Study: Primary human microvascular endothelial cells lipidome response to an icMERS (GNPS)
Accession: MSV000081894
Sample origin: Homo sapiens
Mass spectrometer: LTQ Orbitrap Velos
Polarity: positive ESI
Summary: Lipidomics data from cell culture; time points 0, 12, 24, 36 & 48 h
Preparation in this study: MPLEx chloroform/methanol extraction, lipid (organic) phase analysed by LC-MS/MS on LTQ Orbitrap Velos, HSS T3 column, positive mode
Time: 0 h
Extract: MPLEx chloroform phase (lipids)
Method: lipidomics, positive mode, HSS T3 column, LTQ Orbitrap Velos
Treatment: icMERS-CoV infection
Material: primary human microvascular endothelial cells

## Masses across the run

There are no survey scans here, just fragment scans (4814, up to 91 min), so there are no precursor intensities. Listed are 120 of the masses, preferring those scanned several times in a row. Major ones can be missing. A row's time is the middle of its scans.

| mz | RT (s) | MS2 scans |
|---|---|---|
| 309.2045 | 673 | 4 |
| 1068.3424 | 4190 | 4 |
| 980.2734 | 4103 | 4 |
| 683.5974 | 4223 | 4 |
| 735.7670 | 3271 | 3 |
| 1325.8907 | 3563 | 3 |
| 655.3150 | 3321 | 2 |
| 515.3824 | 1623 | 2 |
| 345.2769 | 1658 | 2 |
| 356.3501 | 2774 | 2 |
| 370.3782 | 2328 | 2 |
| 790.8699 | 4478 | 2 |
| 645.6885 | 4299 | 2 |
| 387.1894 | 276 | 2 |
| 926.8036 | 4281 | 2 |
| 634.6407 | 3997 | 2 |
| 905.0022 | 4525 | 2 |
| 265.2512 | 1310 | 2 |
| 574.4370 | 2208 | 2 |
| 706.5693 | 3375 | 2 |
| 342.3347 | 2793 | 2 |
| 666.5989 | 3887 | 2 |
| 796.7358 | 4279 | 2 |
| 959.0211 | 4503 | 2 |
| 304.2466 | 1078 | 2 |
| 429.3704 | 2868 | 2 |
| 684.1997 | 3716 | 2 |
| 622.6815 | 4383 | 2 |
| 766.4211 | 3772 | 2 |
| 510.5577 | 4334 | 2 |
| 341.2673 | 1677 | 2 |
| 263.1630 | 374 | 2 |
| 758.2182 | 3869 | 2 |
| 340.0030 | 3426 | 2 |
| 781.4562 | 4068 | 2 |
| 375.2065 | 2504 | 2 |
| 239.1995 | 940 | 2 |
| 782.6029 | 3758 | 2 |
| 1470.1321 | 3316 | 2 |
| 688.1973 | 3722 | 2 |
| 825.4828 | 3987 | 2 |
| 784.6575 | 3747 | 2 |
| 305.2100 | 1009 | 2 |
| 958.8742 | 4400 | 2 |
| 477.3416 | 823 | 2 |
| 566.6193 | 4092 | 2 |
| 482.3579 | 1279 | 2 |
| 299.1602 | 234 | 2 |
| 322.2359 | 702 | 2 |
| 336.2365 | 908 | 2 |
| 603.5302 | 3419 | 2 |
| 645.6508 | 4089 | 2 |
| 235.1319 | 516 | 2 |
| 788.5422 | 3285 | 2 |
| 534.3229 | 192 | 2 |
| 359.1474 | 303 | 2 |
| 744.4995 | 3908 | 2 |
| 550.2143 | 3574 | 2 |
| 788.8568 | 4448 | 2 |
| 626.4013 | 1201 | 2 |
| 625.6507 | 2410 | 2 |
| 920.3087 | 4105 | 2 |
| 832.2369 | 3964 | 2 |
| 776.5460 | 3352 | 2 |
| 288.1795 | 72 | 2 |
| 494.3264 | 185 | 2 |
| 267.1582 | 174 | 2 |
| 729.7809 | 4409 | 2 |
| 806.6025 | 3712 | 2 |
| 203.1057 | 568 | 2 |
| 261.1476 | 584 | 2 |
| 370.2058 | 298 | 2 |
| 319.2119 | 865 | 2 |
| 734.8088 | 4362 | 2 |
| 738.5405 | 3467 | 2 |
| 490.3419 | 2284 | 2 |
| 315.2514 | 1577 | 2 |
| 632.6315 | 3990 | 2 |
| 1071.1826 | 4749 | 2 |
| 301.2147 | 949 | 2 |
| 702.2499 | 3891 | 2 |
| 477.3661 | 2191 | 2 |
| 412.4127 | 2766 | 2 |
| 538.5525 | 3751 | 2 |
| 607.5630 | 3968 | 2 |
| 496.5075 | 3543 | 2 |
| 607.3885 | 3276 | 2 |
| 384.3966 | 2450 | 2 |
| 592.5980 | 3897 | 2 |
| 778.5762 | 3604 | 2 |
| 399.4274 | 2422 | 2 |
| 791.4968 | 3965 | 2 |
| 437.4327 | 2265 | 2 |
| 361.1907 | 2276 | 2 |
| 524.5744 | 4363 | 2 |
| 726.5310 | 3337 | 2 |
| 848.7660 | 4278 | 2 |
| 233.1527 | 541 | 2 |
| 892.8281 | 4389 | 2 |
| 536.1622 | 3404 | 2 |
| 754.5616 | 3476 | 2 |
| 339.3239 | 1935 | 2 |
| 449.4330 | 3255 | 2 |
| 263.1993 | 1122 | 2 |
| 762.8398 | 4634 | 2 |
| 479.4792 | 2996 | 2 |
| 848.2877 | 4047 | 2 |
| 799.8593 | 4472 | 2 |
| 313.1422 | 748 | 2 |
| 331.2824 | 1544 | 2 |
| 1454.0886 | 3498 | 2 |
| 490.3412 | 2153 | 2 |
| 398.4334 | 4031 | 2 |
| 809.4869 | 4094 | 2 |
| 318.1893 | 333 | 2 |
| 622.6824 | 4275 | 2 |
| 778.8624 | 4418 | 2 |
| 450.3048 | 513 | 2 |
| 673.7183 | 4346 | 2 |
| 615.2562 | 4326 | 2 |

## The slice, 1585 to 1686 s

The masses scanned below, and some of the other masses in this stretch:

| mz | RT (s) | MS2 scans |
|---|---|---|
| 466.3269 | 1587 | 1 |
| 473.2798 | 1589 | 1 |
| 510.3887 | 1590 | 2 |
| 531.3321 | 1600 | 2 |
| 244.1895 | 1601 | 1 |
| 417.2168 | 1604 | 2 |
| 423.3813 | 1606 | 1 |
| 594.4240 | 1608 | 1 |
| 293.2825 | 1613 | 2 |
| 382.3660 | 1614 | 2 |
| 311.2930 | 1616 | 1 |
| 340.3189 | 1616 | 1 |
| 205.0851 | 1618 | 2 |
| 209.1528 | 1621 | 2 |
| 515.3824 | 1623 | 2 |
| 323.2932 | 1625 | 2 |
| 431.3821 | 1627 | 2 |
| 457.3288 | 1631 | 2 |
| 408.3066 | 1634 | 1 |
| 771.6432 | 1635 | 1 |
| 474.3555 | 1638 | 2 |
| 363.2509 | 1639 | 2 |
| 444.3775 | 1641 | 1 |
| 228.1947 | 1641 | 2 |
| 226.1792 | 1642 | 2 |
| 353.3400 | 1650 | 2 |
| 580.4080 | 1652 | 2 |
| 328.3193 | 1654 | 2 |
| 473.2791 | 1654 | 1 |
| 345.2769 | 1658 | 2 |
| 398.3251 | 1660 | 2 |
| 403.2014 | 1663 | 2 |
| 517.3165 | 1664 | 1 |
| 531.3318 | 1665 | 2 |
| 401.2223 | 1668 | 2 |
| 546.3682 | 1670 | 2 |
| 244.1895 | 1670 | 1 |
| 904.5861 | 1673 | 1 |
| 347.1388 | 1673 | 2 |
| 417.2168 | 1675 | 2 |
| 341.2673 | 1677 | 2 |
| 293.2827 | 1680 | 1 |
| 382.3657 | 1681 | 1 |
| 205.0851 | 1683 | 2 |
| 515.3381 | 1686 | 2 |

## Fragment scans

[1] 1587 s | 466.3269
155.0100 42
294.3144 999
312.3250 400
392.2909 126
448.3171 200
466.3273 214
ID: Likely formula C23H48NO6P ([M+H]+, ion C23H49NO6P+). (p = 0.98). Likely class: Glycerophospholipids.
Fragment ions:
- m/z 155.0100 C3H8O5P+
- m/z 294.3144 C20H40N+
- m/z 312.3250 C20H42NO+
- m/z 392.2909 C20H43NO4P+ loss of C3H6O2
- m/z 448.3171 C23H47NO5P+ loss of H2O
- m/z 466.3273 precursor

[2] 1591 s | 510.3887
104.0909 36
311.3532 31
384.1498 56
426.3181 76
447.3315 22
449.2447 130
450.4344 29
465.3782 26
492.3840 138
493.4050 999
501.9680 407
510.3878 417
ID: Composition C26H57NO6P+; not identified further. This scan alone may not settle the call. Some main peaks are unassigned, so the spectrum may be mixed.

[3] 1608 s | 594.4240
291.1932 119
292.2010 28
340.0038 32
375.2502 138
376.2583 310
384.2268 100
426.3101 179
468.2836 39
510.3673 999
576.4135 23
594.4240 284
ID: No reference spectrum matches. Ranked ion formulas (unconfirmed): C36H56N3O4+ 0.31.

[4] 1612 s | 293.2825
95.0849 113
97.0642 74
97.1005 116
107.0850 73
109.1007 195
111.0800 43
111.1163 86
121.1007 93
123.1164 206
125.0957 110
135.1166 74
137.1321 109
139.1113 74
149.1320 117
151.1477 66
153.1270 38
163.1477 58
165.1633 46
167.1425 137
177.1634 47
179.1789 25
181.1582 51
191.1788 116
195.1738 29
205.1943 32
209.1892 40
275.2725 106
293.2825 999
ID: Composition C20H37O+; not identified further. (p = 1.00).
Fragment ions:
- m/z 95.0849 C7H11+
- m/z 97.0642 C6H9O+
- m/z 97.1005 C7H13+
- m/z 107.0850 C8H11+
- m/z 109.1007 C8H13+
- m/z 111.0800 C7H11O+
- m/z 111.1163 C8H15+
- m/z 121.1007 C9H13+
- m/z 123.1164 C9H15+
- m/z 125.0957 C8H13O+
- m/z 135.1166 C10H15+
- m/z 137.1321 C10H17+
- m/z 139.1113 C9H15O+
- m/z 149.1320 C11H17+
- m/z 151.1477 C11H19+
- m/z 153.1270 C10H17O+
- m/z 163.1477 C12H19+
- m/z 165.1633 C12H21+
- m/z 167.1425 C11H19O+
- m/z 177.1634 C13H21+
- m/z 179.1789 C13H23+
- m/z 181.1582 C12H21O+
- m/z 191.1788 C14H23+
- m/z 195.1738 C13H23O+ loss of C7H14
- m/z 205.1943 C15H25+ loss of C5H12O
- m/z 209.1892 C14H25O+ loss of C6H12
- m/z 275.2725 C20H35+ loss of H2O
- m/z 293.2825 precursor

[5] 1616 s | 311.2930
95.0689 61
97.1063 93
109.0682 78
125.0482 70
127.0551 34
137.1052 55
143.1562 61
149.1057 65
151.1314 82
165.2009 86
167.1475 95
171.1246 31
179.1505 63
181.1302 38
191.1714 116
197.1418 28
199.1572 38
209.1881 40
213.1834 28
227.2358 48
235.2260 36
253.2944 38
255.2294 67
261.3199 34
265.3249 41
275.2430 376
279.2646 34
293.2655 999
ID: Tentative composition C20H39O2+. Some main peaks are unassigned, so the spectrum may be mixed.

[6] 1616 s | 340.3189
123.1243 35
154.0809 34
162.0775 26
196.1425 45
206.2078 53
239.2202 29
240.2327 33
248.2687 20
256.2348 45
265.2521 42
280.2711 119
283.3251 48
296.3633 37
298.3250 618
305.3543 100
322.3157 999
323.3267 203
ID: Composition C21H42NO2+; not identified further. This scan alone may not settle the call.

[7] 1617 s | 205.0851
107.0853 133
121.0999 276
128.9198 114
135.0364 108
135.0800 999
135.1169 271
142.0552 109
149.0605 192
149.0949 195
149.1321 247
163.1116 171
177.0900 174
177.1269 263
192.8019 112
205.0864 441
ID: Tentative composition C12H13O3+. (p = 0.71).
Fragment ions:
- m/z 107.0853 C8H11+ loss of C4H2O3
- m/z 121.0999 C9H13+ loss of C3O3
- m/z 135.0800 C9H11O+ loss of C3H2O2
- m/z 149.0949 C10H13O+ loss of C2O2
- m/z 177.0900 C11H13O2+ loss of CO
- m/z 205.0864 precursor

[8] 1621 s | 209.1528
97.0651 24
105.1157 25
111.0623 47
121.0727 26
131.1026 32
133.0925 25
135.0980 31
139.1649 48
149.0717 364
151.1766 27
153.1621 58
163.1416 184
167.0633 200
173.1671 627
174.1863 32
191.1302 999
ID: Composition C13H21O2+; not identified further. This scan alone may not settle the call. Some main peaks are unassigned, so the spectrum may be mixed.

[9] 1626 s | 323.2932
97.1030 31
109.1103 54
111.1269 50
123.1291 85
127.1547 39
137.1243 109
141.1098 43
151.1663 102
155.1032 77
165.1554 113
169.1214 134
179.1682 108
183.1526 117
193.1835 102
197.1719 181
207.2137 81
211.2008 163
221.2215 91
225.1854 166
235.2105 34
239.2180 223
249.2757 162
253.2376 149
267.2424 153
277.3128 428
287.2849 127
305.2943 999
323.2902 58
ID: Composition C21H39O2+; not identified further. This scan alone may not settle the call. Some main peaks are unassigned, so the spectrum may be mixed.

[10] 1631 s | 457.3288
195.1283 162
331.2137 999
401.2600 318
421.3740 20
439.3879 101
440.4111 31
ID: Tentative composition C29H45O4+. This scan alone may not settle the call. Some main peaks are unassigned, so the spectrum may be mixed.

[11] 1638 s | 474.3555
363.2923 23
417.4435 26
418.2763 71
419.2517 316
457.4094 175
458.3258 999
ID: Tentative composition C29H48NO4+. This scan alone may not settle the call. (p = 0.77).
Fragment ions:
- m/z 458.3258 C28H44NO4+ loss of CH4

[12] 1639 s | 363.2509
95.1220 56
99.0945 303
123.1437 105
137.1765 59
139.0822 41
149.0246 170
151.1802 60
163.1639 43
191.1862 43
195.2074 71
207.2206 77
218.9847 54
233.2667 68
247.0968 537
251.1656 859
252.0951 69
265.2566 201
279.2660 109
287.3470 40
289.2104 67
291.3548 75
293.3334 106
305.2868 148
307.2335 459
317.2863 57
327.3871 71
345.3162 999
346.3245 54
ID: Composition C20H36NaO4+; not identified further. This scan alone may not settle the call.

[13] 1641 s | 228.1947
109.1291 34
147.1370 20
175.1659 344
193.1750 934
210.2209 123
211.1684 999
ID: Composition C13H26NO2+; not identified further. This scan alone may not settle the call. Some main peaks are unassigned, so the spectrum may be mixed.

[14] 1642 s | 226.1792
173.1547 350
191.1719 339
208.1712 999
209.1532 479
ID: Composition C13H24NO2+; not identified further.

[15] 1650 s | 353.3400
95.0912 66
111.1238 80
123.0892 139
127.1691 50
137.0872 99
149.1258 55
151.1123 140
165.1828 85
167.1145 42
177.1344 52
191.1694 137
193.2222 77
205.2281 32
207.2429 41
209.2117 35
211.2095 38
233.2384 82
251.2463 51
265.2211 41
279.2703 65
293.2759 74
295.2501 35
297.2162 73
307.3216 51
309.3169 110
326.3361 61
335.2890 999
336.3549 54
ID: Composition C23H45O2+; not identified further. This scan alone may not settle the call. Some main peaks are unassigned, so the spectrum may be mixed.

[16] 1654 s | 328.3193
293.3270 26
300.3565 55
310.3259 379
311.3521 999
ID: Composition C20H42NO2+; not identified further. Some main peaks are unassigned, so the spectrum may be mixed.

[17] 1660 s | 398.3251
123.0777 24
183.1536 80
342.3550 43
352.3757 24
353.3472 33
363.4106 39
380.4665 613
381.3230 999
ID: Tentative composition C23H44NO4+. (p = 0.64)

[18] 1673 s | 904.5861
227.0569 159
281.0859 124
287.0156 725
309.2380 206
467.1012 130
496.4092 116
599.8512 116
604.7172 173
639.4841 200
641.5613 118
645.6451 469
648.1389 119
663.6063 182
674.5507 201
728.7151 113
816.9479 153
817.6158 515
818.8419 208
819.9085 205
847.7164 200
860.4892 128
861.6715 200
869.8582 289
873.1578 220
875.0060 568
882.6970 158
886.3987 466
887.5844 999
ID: Tentative composition C47H87NO13P+.

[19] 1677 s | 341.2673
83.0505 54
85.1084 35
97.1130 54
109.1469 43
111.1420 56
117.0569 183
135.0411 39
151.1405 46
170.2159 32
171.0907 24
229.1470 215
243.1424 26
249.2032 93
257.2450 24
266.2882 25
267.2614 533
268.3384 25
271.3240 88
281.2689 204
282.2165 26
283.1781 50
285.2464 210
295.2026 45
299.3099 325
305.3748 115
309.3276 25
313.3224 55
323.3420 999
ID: Composition C20H37O4+; not identified further. This scan alone may not settle the call. Some main peaks are unassigned, so the spectrum may be mixed.

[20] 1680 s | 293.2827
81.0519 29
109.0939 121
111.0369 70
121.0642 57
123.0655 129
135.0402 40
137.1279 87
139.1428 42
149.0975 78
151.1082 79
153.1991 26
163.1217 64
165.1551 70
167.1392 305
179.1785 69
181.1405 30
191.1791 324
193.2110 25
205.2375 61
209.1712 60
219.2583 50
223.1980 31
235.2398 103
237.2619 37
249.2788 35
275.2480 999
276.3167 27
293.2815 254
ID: Composition C20H37O+; not identified further. This scan alone may not settle the call. Some main peaks are unassigned, so the spectrum may be mixed.

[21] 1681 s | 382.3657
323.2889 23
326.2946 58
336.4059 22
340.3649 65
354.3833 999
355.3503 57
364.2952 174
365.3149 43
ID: Composition C24H48NO2+; not identified further. This scan alone may not settle the call.

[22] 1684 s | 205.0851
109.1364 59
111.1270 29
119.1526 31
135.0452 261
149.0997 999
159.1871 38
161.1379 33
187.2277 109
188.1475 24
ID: Composition C12H13O3+; not identified further. This scan alone may not settle the call. Some main peaks are unassigned, so the spectrum may be mixed.

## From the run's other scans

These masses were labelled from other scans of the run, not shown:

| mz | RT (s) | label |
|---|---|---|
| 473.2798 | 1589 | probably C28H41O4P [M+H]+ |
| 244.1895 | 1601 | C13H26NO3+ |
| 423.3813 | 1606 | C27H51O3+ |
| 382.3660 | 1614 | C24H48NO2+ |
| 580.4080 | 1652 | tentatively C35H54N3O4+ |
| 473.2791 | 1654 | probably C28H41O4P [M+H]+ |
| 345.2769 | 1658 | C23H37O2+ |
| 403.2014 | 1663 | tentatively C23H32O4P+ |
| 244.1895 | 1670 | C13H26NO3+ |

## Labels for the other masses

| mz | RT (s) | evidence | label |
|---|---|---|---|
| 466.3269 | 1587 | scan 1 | probably C23H48NO6P [M+H]+ |
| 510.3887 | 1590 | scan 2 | probably C26H57NO6P+ (the spectrum may be mixed) |
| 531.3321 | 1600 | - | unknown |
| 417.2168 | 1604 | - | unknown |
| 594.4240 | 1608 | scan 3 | unknown |
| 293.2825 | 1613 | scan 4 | C20H37O+ |
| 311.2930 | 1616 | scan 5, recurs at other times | tentatively C20H39O2+ (the spectrum may be mixed) (perhaps background, or a peak's tail) |
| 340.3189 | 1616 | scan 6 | probably C21H42NO2+ |
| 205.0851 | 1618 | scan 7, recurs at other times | tentatively C12H13O3+ (perhaps background, or a peak's tail) |
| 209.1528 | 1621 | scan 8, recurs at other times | probably C13H21O2+ (the spectrum may be mixed) (perhaps background, or a peak's tail) |
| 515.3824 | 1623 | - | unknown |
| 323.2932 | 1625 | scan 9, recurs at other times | probably C21H39O2+ (the spectrum may be mixed) (perhaps background, or a peak's tail) |
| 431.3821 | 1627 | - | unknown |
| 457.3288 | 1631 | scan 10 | tentatively C29H45O4+ (the spectrum may be mixed) |
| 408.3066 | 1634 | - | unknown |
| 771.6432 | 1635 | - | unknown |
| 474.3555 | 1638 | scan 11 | tentatively C29H48NO4+ |
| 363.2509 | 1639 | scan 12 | probably C20H36NaO4+ |
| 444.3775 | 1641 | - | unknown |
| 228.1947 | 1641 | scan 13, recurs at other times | probably C13H26NO2+ (the spectrum may be mixed) (perhaps background, or a peak's tail) |
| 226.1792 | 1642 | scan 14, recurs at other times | probably C13H24NO2+ (perhaps background, or a peak's tail) |
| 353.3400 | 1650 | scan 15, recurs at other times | probably C23H45O2+ (the spectrum may be mixed) (perhaps background, or a peak's tail) |
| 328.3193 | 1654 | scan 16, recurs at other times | probably C20H42NO2+ (the spectrum may be mixed) (perhaps background, or a peak's tail) |
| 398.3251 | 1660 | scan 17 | tentatively C23H44NO4+ |
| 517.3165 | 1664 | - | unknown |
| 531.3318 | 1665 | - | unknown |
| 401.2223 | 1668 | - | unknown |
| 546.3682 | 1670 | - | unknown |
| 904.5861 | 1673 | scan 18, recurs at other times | tentatively C47H87NO13P+ (perhaps background, or a peak's tail) |
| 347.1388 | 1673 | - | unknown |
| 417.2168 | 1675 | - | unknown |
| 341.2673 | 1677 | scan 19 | probably C20H37O4+ (the spectrum may be mixed) |
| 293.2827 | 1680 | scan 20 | probably C20H37O+ (the spectrum may be mixed) |
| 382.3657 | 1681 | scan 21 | probably C24H48NO2+ |
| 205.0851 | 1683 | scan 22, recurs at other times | probably C12H13O3+ (the spectrum may be mixed) (perhaps background, or a peak's tail) |
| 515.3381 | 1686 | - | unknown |